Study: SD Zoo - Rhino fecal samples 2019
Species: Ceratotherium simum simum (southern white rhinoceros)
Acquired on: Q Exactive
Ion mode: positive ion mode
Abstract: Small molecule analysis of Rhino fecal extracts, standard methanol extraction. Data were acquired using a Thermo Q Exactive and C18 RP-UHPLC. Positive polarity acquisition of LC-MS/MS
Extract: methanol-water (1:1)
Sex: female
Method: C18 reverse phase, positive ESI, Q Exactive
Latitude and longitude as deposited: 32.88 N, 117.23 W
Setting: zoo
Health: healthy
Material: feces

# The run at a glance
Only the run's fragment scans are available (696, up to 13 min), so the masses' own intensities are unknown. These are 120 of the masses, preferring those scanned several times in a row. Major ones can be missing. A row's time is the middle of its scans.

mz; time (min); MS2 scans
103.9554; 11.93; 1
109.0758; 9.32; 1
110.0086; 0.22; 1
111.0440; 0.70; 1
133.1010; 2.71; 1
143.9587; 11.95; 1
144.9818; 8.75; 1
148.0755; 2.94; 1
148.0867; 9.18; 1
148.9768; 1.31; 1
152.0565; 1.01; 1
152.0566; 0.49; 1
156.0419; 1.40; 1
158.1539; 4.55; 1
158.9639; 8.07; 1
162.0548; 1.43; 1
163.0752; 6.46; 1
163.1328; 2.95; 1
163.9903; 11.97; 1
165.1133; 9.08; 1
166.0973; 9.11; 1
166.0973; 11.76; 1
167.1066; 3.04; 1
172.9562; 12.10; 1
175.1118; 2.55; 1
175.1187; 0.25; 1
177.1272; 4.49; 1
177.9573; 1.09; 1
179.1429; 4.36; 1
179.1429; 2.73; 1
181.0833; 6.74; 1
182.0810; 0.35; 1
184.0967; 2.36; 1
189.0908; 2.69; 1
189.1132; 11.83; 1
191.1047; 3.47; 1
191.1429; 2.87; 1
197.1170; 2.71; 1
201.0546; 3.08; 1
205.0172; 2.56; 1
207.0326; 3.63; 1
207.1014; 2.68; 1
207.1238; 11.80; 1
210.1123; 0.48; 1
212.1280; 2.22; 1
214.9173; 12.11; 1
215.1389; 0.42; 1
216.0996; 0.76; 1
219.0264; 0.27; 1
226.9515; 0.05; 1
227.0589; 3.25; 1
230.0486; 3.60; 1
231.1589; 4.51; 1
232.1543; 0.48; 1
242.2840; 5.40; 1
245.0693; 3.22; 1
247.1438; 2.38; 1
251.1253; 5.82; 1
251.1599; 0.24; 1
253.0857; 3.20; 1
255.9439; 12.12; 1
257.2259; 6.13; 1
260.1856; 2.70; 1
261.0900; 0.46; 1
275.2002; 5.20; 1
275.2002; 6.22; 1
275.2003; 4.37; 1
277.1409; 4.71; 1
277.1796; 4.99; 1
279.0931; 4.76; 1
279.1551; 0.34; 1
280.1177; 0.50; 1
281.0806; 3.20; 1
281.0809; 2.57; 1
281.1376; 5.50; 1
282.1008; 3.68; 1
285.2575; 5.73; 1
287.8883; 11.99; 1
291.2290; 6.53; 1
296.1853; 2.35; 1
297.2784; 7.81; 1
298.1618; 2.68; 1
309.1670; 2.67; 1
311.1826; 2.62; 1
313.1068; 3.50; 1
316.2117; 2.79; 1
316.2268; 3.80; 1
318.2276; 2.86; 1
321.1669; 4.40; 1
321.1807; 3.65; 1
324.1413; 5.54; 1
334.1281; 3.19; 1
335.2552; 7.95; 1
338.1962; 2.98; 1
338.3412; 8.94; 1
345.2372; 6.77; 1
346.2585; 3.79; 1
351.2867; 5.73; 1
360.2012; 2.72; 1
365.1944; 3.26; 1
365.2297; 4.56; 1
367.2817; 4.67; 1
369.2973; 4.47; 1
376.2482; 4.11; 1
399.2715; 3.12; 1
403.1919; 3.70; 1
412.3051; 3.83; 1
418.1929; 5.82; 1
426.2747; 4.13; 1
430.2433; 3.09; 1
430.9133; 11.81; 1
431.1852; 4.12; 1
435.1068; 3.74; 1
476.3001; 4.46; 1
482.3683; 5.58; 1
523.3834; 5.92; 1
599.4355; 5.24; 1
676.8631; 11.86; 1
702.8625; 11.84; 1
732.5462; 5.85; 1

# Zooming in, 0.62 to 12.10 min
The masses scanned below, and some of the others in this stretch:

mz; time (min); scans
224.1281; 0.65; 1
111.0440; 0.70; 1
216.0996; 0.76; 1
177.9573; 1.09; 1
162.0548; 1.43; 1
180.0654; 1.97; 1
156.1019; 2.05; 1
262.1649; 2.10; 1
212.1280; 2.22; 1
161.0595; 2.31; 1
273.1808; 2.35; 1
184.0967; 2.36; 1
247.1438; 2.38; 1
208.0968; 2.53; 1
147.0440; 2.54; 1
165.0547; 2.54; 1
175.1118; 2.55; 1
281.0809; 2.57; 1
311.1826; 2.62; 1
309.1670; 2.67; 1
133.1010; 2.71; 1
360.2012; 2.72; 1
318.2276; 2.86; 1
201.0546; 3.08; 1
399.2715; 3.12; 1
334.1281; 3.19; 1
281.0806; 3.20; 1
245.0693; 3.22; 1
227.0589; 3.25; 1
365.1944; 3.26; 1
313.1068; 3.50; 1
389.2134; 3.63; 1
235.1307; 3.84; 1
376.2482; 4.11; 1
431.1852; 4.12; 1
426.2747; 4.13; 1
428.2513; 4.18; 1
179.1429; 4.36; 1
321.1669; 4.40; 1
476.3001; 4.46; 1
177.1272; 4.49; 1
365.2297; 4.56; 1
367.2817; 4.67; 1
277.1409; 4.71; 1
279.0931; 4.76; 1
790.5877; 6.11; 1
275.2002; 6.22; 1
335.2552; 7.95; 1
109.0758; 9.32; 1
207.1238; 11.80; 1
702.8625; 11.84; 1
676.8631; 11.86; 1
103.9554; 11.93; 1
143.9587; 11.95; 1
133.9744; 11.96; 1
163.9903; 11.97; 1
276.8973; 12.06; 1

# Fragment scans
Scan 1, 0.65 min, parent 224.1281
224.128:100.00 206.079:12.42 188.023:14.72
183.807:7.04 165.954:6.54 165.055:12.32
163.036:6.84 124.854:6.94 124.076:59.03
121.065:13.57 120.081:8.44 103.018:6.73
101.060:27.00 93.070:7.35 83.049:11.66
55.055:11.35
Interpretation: The ion is C12H18NO3+.

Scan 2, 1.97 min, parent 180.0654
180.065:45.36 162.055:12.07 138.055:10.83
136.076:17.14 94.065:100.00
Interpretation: Best structure, with high confidence: 4-Acetamidobenzoic acid, CC(=O)Nc1ccc(C(=O)O)cc1 (C9H9NO3, [M+H]+).
Candidates for C9H9NO3 [M+H]+, with the chance of each: 4-Acetamidobenzoic acid, CC(=O)Nc1ccc(C(=O)O)cc1: 0.92; not listed: 0.08

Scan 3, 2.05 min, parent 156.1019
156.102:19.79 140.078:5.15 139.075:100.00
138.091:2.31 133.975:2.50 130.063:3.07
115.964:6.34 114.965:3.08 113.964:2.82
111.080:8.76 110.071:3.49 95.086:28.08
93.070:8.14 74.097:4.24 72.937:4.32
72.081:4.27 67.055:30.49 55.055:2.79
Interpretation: The ion is C8H14NO2+.

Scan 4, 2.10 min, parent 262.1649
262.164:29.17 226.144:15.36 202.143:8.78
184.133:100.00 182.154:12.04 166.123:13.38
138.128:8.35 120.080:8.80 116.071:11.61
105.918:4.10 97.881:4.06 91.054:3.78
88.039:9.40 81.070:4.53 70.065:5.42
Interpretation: Likely formula C12H23NO5 ([M+H]+, ion C12H24NO5+).

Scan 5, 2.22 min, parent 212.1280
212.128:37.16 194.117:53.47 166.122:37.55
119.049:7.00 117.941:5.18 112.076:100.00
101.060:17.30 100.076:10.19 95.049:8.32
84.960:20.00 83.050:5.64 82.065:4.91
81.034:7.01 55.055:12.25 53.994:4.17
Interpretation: The ion is C11H18NO3+.

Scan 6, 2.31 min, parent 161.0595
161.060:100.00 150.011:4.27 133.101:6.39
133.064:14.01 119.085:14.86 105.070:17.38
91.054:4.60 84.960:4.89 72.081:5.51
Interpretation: The ion is C10H9O2+.

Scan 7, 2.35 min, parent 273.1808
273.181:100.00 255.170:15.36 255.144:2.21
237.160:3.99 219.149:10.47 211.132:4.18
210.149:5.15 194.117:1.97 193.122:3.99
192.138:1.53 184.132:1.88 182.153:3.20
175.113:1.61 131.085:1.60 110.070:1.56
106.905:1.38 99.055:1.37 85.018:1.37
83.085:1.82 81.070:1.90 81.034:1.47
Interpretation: Assigned product ions: 255.170 C13H23N2O3+, 237.160 C13H21N2O2+, 219.149 C13H19N2O+, 210.149 C12H20NO2+. Likely formula C13H24N2O4 ([M+H]+, ion C13H25N2O4+).

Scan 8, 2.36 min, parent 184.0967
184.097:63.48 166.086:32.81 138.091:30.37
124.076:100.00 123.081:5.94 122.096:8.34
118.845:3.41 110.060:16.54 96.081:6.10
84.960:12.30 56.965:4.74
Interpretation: Fragment formulas: 166.086 C9H12NO2+, 138.091 C8H12NO+, 124.076 C7H10NO+, 110.060 C6H8NO+. Likely formula C9H13NO3 ([M+H]+, ion C9H14NO3+).
Candidates for C9H13NO3 [M+H]+, with the chance of each: CC1(C)OC(=O)C2C(=O)NCCC21: 0.07; O=C(O)CC12CCCN1C(=O)CC2 (in silico): 0.04; not listed: 0.89

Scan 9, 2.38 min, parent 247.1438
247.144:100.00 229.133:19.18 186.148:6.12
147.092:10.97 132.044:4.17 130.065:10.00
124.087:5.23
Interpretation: Peaks explained: 229.133 C14H17N2O+, 147.092 C9H11N2+, 132.044 C8H6NO+, 130.065 C9H8N+. The ion is C14H19N2O2+.

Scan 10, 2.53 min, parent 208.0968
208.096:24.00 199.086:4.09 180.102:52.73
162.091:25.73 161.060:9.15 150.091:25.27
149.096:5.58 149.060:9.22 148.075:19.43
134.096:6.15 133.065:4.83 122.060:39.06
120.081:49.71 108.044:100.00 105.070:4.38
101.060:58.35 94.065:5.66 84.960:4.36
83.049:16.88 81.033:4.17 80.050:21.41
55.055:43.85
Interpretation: The ion is C11H14NO3+.
Candidates, with the chance of each: 5-[2-formyl-5-(hydroxymethyl)pyrrol-1-yl]pentanoic acid, O=Cc1ccc(CO)n1CCCCC(=O)O as [M+H-H2O]+ (in silico): 0.06; CC(C)C1C(=O)OCc2ccc(C=O)n21 as [M+H]+: 0.06; CC(CC(=O)O)Cn1c(C=O)ccc1CO as [M+H-H2O]+ (in silico): 0.03; not listed: 0.85

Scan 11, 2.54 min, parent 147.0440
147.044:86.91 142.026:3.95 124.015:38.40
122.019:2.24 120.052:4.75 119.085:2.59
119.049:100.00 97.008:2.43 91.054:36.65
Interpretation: Fragments: 119.049 C8H7O+, 91.054 C7H7+. The ion is C9H7O2+.

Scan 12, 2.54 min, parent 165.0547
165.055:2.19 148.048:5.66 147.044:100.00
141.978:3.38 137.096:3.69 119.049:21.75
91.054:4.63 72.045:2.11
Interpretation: The ion is C9H9O3+. Class: Cinnamic acids and derivatives.

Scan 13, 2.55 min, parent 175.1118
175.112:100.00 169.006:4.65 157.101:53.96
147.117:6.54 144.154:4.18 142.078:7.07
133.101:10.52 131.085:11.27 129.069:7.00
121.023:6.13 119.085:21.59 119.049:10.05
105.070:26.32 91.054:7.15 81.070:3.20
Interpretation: Fragments: 157.101 C12H13+, 131.085 C10H11+, 119.085 C9H11+, 105.070 C8H9+. The ion is C12H15O+.

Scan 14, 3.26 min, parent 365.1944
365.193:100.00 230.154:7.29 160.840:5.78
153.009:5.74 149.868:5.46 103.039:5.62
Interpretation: Tentative composition C18H30NaO6+. A better scan would help confirm this.

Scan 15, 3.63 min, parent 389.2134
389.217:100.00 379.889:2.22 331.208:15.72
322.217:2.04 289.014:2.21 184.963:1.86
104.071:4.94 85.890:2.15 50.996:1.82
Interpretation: The ion is C17H34NaO8+. A better scan would help confirm this.

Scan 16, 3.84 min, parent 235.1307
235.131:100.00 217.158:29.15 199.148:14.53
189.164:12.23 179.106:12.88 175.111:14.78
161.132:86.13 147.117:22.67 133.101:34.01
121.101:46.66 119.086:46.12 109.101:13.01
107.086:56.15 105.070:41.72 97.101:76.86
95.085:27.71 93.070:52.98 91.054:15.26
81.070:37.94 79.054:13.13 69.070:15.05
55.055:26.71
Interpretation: Tentative composition C12H20NaO3+.

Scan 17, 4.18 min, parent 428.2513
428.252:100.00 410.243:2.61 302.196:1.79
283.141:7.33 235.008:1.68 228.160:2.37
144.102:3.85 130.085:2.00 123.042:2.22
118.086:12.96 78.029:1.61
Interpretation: By mass alone: 144.102 C7H14NO2+, 118.086 C5H12NO2+. Ranked ion formulas (unconfirmed): C22H35N3NaO4+, score 0.16. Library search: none.

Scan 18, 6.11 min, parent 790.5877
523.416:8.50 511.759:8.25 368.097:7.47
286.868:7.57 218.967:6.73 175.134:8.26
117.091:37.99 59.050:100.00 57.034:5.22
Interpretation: Peaks explained: 117.091 C6H13O2+, 59.050 C3H7O+, 57.034 C3H5O+. [M+NH4]+ of C39H80O14, probably CC(O)COC(C)COC(C)COC(C)COC(C)COC(C)COC(C)COC(C)COC(C)COC(C)COC(C)COC(C)COC(C)CO.
Candidates for C39H80O14 [M+NH4]+, with the chance of each: CC(O)COC(C)COC(C)COC(C)COC(C)COC(C)COC(C)COC(C)COC(C)COC(C)COC(C)COC(C)COC(C)CO: 0.75; not listed: 0.25

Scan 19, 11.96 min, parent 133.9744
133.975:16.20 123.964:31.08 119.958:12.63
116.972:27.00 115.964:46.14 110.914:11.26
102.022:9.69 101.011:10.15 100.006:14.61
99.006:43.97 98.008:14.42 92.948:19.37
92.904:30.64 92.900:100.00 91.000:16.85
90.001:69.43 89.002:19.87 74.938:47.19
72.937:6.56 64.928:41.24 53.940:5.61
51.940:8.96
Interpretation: Likely inorganic or metal-containing ion.

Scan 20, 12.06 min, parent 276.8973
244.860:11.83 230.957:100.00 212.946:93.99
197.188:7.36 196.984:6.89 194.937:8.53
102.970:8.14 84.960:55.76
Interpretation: Likely inorganic or metal-containing ion.

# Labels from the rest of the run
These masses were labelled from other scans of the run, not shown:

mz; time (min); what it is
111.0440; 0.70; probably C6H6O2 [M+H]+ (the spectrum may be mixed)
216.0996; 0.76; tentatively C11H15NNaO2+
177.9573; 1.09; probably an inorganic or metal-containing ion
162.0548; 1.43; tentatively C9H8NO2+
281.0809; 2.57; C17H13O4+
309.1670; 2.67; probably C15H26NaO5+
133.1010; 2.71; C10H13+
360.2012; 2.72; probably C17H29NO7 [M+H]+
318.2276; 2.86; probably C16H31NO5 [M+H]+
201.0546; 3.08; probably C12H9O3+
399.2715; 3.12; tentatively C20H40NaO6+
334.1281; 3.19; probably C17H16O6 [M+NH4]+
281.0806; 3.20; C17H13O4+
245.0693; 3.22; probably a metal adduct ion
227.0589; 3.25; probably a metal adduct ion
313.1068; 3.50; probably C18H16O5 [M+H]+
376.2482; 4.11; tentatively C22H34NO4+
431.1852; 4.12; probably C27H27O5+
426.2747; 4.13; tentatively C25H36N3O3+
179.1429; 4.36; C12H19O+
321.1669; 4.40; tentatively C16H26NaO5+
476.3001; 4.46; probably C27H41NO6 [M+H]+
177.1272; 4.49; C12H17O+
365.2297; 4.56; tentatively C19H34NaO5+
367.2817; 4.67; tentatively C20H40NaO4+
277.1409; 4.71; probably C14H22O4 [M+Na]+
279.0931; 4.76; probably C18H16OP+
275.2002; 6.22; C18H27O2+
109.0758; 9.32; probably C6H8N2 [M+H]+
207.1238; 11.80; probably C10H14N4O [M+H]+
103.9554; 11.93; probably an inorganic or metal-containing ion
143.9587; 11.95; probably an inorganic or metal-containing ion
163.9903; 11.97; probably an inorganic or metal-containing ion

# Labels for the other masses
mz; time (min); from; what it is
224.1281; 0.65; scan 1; C12H18NO3+
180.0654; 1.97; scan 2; 4-Acetamidobenzoic acid, C9H9NO3 [M+H]+
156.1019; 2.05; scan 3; C8H14NO2+
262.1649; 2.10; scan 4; probably C12H23NO5 [M+H]+
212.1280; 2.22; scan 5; C11H18NO3+
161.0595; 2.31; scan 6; C10H9O2+
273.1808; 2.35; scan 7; probably C13H24N2O4 [M+H]+
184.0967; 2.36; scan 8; probably C9H13NO3 [M+H]+
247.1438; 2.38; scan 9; C14H19N2O2+
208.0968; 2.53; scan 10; C11H14NO3+
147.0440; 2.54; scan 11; C9H7O2+
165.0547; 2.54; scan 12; C9H9O3+
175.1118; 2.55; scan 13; C12H15O+
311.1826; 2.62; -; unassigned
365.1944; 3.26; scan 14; tentatively C18H30NaO6+
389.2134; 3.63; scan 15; probably C17H34NaO8+
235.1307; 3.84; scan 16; tentatively C12H20NaO3+
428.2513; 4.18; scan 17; unassigned
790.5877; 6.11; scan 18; likely CC(O)COC(C)COC(C)COC(C)COC(C)COC(C)COC(C)COC(C)COC(C)COC(C)COC(C)COC(C)COC(C)CO, C39H80O14 [M+NH4]+, usually a lab contaminant
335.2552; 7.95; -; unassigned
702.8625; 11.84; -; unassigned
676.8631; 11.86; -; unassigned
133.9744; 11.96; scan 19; probably an inorganic or metal-containing ion
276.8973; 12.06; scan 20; probably an inorganic or metal-containing ion